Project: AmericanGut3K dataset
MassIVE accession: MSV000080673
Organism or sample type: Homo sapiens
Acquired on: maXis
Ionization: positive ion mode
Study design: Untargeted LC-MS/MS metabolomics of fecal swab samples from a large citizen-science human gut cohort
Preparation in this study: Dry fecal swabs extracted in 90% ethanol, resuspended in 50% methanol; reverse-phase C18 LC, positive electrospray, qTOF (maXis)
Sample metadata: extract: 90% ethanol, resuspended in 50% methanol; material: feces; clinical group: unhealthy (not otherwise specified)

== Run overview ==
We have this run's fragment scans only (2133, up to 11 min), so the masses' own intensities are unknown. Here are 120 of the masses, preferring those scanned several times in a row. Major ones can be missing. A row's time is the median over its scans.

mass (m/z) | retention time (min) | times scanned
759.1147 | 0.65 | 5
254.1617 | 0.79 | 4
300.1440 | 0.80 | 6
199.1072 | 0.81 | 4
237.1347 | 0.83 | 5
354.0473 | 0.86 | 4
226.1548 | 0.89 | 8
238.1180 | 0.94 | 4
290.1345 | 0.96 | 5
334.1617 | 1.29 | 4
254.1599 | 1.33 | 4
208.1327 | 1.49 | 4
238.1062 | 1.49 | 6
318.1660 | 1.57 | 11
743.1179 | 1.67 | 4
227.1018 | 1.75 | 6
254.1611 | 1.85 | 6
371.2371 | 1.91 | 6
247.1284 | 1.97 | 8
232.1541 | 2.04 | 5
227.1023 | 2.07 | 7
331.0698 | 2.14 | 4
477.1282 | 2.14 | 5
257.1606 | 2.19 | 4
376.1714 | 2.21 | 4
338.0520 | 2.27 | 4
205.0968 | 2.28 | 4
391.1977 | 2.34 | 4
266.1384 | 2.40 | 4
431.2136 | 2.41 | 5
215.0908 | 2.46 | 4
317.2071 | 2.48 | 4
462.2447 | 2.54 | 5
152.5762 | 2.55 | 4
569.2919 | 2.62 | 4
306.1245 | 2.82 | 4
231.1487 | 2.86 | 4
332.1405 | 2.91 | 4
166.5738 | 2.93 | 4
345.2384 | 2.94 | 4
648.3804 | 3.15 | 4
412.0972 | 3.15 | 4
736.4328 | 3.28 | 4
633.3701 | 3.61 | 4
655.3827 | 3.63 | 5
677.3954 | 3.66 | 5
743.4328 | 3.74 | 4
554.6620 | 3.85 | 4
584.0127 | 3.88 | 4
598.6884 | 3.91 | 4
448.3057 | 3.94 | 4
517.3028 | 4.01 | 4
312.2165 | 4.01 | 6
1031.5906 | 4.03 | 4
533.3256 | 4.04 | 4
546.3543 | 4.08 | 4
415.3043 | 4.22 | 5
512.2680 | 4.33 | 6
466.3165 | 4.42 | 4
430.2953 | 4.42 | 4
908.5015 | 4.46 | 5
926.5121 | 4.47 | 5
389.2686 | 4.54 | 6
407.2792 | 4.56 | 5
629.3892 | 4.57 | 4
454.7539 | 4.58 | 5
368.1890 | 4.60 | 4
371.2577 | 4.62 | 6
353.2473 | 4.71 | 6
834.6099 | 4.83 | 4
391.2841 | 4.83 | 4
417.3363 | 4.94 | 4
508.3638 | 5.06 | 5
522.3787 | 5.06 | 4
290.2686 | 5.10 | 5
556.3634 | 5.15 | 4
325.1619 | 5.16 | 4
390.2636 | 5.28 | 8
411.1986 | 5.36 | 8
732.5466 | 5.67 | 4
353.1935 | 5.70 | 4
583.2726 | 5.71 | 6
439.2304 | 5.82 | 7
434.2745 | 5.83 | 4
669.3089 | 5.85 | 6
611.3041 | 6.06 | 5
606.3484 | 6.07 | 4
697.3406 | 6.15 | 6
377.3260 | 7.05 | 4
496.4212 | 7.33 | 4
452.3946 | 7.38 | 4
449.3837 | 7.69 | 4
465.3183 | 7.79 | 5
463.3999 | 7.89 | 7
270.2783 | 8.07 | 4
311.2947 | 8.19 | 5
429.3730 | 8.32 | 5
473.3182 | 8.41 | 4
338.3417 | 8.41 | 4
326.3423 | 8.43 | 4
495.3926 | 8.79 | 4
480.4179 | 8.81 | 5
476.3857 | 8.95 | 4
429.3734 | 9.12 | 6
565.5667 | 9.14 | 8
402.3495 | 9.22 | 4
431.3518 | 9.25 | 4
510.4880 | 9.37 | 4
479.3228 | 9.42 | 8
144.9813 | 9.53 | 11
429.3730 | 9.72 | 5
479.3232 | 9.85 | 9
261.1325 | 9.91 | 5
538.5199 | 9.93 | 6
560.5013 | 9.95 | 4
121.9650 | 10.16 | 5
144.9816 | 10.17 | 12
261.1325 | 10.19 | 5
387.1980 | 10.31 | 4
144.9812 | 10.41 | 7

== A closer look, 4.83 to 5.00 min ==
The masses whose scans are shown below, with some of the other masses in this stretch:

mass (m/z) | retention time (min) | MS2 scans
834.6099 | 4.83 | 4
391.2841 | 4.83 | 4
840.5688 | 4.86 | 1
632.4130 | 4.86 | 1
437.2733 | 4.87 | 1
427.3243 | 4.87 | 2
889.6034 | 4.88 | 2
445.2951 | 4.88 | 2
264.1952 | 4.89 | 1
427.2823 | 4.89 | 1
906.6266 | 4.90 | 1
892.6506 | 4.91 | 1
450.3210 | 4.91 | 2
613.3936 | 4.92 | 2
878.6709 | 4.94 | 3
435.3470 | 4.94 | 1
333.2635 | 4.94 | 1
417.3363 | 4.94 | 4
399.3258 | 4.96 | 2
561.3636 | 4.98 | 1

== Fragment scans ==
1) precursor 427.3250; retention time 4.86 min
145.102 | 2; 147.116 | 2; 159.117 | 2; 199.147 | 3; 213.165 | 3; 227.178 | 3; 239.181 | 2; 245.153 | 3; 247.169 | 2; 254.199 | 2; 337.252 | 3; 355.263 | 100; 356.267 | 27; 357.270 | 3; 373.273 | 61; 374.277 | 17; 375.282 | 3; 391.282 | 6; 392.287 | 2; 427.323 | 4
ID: [M+NH4]+ of C24H40O5; a weak lead is cholic acid, CC(CCC(=O)O)C1CCC2C3C(O)CC4CC(O)CCC4(C)C3CC(O)C12C or something close to it. Confidence 0.60. Class: Steroids and steroid derivatives. The selected precursor is its M+1 isotope peak.

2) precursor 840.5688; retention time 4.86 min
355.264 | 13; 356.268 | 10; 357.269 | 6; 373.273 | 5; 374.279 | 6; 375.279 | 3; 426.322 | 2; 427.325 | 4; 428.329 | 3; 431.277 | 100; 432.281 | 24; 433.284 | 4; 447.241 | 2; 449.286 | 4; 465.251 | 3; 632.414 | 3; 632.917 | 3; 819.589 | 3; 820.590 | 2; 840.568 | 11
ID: Tentative composition C48H80NaO10+. The selected precursor is its M+1 isotope peak. Confidence 0.64.

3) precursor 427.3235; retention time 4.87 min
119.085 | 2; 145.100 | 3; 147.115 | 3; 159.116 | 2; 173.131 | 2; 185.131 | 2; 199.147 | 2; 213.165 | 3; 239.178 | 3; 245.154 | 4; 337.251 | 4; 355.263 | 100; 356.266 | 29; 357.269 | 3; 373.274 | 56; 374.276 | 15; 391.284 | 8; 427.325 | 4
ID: [M+NH4]+ of C24H40O5; a weak lead is cholic acid, CC(CCC(=O)O)C1CCC2C3C(O)CC4CC(O)CCC4(C)C3CC(O)C12C or something close to it. The selected precursor is its M+1 isotope peak. Confidence 0.70.

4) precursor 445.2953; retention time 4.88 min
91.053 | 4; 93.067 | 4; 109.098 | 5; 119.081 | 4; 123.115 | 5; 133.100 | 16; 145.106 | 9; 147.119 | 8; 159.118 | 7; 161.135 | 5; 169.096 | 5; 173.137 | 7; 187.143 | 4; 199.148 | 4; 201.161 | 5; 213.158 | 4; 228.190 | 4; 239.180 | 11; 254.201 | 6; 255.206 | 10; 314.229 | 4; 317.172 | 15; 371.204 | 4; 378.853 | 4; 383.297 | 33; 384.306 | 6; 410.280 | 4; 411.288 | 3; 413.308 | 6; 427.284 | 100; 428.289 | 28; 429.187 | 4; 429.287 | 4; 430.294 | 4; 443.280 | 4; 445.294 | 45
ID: Tentative composition C27H41O5+. Confidence 0.83.
Annotated peaks:
m/z 445.294 precursor
m/z 427.284 C27H39O4+ (H2O lost)
m/z 317.172 C19H25O4+
m/z 133.100 C10H13+
m/z 91.053 C7H7+

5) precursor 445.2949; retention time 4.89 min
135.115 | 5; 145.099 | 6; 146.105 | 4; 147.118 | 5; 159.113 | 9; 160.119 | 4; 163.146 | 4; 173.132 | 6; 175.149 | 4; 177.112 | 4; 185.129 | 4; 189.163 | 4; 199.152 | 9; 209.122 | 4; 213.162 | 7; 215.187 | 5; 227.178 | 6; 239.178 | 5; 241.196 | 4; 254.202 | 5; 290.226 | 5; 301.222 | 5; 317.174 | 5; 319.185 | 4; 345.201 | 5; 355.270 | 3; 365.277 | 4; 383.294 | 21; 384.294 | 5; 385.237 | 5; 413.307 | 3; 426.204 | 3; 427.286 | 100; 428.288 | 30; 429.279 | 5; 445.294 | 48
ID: Tentative composition C27H41O5+.

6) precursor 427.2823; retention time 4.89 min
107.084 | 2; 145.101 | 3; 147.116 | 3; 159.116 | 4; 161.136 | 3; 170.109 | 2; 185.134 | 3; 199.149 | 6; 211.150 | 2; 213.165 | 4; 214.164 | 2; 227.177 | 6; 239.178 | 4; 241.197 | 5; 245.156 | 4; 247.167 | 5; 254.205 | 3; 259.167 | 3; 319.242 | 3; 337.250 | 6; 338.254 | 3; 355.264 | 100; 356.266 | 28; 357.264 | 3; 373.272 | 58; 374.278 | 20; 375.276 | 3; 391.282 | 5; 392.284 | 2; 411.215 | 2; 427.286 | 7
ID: Ranked ion formulas (unconfirmed): C25H40NaO4+ 0.10.

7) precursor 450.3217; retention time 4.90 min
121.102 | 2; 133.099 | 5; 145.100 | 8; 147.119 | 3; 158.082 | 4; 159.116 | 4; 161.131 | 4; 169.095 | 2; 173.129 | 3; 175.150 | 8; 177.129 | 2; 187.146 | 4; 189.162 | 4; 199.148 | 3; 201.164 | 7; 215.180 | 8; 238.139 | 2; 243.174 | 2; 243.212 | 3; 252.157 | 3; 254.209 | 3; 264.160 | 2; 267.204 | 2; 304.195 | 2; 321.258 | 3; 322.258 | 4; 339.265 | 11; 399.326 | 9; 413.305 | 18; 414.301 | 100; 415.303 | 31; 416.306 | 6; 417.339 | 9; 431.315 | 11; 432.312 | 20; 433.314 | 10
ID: Composition C26H44NO5+; not identified further. This scan alone may not settle the call. Confidence 0.97.
Annotated peaks:
m/z 432.312 C26H42NO4+ (H2O lost)
m/z 414.301 C26H40NO3+ (2 H2O lost)
m/z 322.258 C16H36NO5+
m/z 215.180 C16H23+
m/z 201.164 C15H21+
m/z 161.131 C12H17+
m/z 159.116 C12H15+
m/z 158.082 C7H12NO3+
m/z 145.100 C11H13+
Possible structures for C26H43NO5 [M+H]+ (probability):
glycodeoxycholic acid, CC(CCC(=O)NCC(=O)O)C1CCC2C3CCC4CC(O)CCC4(C)C3CC(O)C12C, p=0.24
none of these, p=0.76

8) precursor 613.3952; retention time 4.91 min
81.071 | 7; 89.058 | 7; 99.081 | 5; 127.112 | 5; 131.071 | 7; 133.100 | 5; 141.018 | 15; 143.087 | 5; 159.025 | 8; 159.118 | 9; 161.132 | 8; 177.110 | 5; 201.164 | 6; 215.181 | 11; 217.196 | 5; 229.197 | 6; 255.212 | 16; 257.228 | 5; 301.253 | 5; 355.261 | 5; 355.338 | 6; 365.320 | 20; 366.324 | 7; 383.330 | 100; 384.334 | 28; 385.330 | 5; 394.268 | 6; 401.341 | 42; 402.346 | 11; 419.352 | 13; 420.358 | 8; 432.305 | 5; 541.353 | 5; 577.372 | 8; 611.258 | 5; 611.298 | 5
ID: Composition C33H57O10+; not identified further. Confidence 0.96. Class: Steroids and steroid derivatives. This scan alone may not settle the call.
Annotated peaks:
m/z 577.372 C33H53O8+ (2 H2O lost)
m/z 541.353 C33H49O6+
m/z 419.352 C27H47O3+
m/z 401.341 C27H45O2+
m/z 385.330 C23H45O4+
m/z 383.330 C27H43O+
m/z 301.253 C21H33O+
m/z 201.164 C15H21+
m/z 161.132 C12H17+
m/z 141.018 C6H5O4+
m/z 133.100 C10H13+
m/z 131.071 C6H11O3+
m/z 127.112 C8H15O+
m/z 99.081 C6H11O+

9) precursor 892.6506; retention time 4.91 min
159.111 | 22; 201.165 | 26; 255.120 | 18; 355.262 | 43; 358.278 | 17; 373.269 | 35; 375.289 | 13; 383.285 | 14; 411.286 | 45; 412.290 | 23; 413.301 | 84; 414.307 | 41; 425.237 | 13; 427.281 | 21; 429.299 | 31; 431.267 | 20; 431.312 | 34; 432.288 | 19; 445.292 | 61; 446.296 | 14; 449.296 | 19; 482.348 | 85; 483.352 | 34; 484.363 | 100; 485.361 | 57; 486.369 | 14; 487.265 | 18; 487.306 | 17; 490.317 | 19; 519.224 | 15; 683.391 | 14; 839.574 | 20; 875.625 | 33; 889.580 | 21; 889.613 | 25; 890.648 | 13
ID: Tentative composition C51H90NO11+. Confidence 0.57.
Annotated peaks:
m/z 875.625 C51H87O11+ (NH3 lost)
m/z 490.317 C28H44NO6+
m/z 487.306 C29H43O6+
m/z 487.265 C35H35O2+
m/z 485.361 C31H49O4+
m/z 484.363 C27H50NO6+
m/z 482.348 C27H48NO6+
m/z 445.292 C27H41O5+
m/z 432.288 C29H38NO2+
m/z 431.312 C27H43O4+
m/z 431.267 C25H37NO5+•
m/z 429.299 C27H41O4+
m/z 427.281 C27H39O4+
m/z 425.237 C19H37O10+
m/z 412.290 C19H42NO8+
m/z 411.286 C27H39O3+
m/z 375.289 C24H39O3+
m/z 355.262 C24H35O2+

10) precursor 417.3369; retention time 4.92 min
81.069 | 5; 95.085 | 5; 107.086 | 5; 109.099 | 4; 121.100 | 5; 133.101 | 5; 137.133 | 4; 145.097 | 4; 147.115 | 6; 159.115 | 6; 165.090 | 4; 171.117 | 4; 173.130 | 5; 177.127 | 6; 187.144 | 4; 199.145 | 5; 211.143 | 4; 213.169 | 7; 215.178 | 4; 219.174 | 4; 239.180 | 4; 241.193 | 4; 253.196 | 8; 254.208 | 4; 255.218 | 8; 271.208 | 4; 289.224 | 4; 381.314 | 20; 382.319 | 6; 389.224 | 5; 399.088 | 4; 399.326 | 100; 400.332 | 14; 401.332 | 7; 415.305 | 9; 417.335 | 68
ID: Composition C27H45O3+; not identified further. Confidence 1.00.
Annotated peaks:
m/z 417.335 precursor
m/z 399.326 C27H43O2+ (H2O lost)
m/z 381.314 C27H41O+ (2 H2O lost)
m/z 177.127 C12H17O+
m/z 165.090 C10H13O2+
m/z 137.133 C10H17+
m/z 133.101 C10H13+
m/z 95.085 C7H11+
m/z 81.069 C6H9+
Possible structures for C27H44O3 [M+H]+ (probability):
Secalciferol, C=C1CCC(O)CC1=CC=C1CCCC2(C)C1CCC2C(C)CCC(O)C(C)(C)O, p=0.47
CC(C)CCCC(C)C1CCC2=C3C(O)C4OC45CC(O)CCC5(C)C3CCC21C, p=0.05
none of these, p=0.48

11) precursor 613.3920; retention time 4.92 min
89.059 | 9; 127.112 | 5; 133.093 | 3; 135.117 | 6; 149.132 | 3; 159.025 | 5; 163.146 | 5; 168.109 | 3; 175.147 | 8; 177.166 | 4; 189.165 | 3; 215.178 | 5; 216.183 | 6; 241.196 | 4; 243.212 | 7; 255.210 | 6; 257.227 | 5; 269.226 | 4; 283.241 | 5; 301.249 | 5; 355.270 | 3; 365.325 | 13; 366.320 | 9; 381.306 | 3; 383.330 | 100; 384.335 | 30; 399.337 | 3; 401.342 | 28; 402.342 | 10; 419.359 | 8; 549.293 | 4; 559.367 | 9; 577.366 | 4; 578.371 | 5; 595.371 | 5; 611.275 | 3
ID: Composition C33H57O10+; not identified further. Confidence 0.96. Class: Steroids and steroid derivatives. This scan alone may not settle the call.
Annotated peaks:
m/z 401.342 C27H45O2+
m/z 383.330 C27H43O+
m/z 283.241 C21H31+
m/z 257.227 C19H29+
m/z 255.210 C19H27+
m/z 215.178 C16H23+
m/z 175.147 C13H19+
m/z 135.117 C10H15+
m/z 127.112 C8H15O+
m/z 89.059 C4H9O2+

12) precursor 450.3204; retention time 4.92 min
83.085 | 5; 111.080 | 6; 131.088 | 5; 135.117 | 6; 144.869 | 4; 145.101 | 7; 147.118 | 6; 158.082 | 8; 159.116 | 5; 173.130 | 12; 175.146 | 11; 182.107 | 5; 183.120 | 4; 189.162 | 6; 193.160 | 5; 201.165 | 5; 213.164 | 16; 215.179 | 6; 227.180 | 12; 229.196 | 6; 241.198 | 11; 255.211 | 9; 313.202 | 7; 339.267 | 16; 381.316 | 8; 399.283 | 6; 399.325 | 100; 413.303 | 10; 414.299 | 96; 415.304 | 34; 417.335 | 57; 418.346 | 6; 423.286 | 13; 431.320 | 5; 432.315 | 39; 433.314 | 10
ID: Composition C26H44NO5+; not identified further. This scan alone may not settle the call. Much of the strong signal is not assigned to this ion.

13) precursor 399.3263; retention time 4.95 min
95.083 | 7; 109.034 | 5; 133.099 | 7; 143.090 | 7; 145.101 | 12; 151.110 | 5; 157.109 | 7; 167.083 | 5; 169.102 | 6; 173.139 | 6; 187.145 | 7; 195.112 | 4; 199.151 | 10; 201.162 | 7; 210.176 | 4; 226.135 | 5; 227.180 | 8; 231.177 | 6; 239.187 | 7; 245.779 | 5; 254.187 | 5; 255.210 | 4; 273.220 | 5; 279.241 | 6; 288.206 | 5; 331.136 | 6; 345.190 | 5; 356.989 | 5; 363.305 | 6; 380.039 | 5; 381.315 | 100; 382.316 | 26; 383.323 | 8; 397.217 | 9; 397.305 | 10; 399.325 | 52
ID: Composition C27H43O2+; not identified further. Confidence 0.99. Class: Steroids and steroid derivatives.
Annotated peaks:
m/z 399.325 precursor
m/z 381.315 C27H41O+ (H2O lost)
m/z 363.305 C27H39+ (2 H2O lost)
m/z 273.220 C19H29O+
m/z 255.210 C19H27+
m/z 227.180 C17H23+
m/z 201.162 C15H21+
m/z 145.101 C11H13+
Possible structures for C27H44O3 [M+H-H2O]+ (probability):
epoxy-7alpha-hydroxycholesterol, CC(CCC1OC1(C)C)C1CCC2C3C(O)C=C4CC(O)CCC4(C)C3CCC12C, p=0.15
Calcitriol, C=C1C(=CC=C2CCCC3(C)C2CCC3C(C)CCCC(C)(C)O)CC(O)CC1O, p=0.13
Secalciferol, C=C1CCC(O)CC1=CC=C1CCCC2(C)C1CCC2C(C)CCC(O)C(C)(C)O, p=0.10
CC(C)C(=O)CCC(C)C1CCC2C3C(O)C=C4CC(O)CCC4(C)C3CCC12C, p=0.04
Tacalcitol, C=C1C(=CC=C2CCCC3(C)C2CCC3C(C)CCC(O)C(C)C)CC(O)CC1O, p=0.04
none of these, p=0.54

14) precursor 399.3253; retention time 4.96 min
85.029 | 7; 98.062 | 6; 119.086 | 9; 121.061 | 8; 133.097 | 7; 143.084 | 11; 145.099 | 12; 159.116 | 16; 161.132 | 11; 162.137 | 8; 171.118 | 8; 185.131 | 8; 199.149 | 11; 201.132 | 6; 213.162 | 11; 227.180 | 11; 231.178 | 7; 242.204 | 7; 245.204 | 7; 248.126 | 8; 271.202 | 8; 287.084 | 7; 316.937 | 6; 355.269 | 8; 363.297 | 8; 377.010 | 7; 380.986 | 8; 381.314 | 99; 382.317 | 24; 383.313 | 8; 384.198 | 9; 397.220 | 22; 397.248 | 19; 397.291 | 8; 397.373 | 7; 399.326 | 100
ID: Composition C27H43O2+; not identified further. Confidence 0.99. Class: Steroids and steroid derivatives.
Annotated peaks:
m/z 399.326 precursor
m/z 381.314 C27H41O+ (H2O lost)
m/z 227.180 C17H23+
m/z 213.162 C16H21+
m/z 185.131 C14H17+
m/z 161.132 C12H17+
m/z 159.116 C12H15+
m/z 119.086 C9H11+
Possible structures (probability):
Calcitriol, C=C1C(=CC=C2CCCC3(C)C2CCC3C(C)CCCC(C)(C)O)CC(O)CC1O as [M+H-H2O]+, p=0.25
CC(C)=CCCC(C)C1CCC2C3CC=C4CC(O)CCC4(C)C3CC(=O)C12C as [M+H]+, p=0.09
Tacalcitol, C=C1C(=CC=C2CCCC3(C)C2CCC3C(C)CCC(O)C(C)C)CC(O)CC1O as [M+H-H2O]+, p=0.08
CC(C)CC=CC(C)C1CCC2C3=CC4OC45CC(O)CCC5(C)C3CCC21C as [M+H]+, p=0.05
none of these, p=0.53

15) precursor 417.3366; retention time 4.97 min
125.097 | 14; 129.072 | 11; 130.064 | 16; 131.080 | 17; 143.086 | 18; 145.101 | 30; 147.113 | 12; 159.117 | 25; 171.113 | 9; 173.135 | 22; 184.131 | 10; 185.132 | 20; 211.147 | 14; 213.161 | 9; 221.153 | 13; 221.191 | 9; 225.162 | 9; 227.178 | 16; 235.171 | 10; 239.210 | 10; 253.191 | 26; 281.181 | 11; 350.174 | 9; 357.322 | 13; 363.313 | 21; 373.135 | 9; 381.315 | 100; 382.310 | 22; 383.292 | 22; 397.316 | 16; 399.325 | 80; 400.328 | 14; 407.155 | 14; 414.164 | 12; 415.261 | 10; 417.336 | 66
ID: Composition C27H45O3+; not identified further. Confidence 1.00. Class: Steroids and steroid derivatives.
Annotated peaks:
m/z 417.336 precursor
m/z 399.325 C27H43O2+ (H2O lost)
m/z 383.292 C26H39O2+
m/z 381.315 C27H41O+ (2 H2O lost)
m/z 227.178 C17H23+
m/z 225.162 C17H21+
m/z 221.153 C14H21O2+
m/z 211.147 C16H19+
m/z 185.132 C14H17+
m/z 159.117 C12H15+
m/z 145.101 C11H13+
m/z 143.086 C11H11+
m/z 125.097 C8H13O+

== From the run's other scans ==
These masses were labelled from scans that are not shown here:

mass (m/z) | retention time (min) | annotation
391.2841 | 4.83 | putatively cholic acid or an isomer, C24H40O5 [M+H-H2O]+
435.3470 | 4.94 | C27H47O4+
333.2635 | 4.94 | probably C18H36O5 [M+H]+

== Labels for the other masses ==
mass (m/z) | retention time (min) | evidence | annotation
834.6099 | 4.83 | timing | probably [2M+NH4]+ of the molecule that gives 391.2841 (putatively cholic acid or an isomer)
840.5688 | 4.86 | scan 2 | perhaps an isotope peak of C48H80NaO10+
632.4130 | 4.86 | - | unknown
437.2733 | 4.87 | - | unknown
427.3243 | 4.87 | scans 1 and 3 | perhaps an isotope peak of C24H44NO5+
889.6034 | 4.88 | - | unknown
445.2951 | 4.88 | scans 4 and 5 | tentatively C27H41O5+
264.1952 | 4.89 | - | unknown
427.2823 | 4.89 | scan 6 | unknown
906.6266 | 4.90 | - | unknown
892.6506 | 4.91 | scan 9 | tentatively C51H90NO11+
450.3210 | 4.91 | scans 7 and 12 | probably C26H44NO5+
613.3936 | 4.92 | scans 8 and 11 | probably C33H57O10+
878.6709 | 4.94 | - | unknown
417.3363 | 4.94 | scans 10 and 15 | C27H45O3+
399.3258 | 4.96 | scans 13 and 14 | C27H43O2+
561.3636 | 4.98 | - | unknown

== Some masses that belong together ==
- At 4.83 min, 2 masses probably come from one molecule, putatively cholic acid or an isomer (C24H40O5): 391.2841 [M+H-H2O]+ and 834.6099 [2M+NH4]+.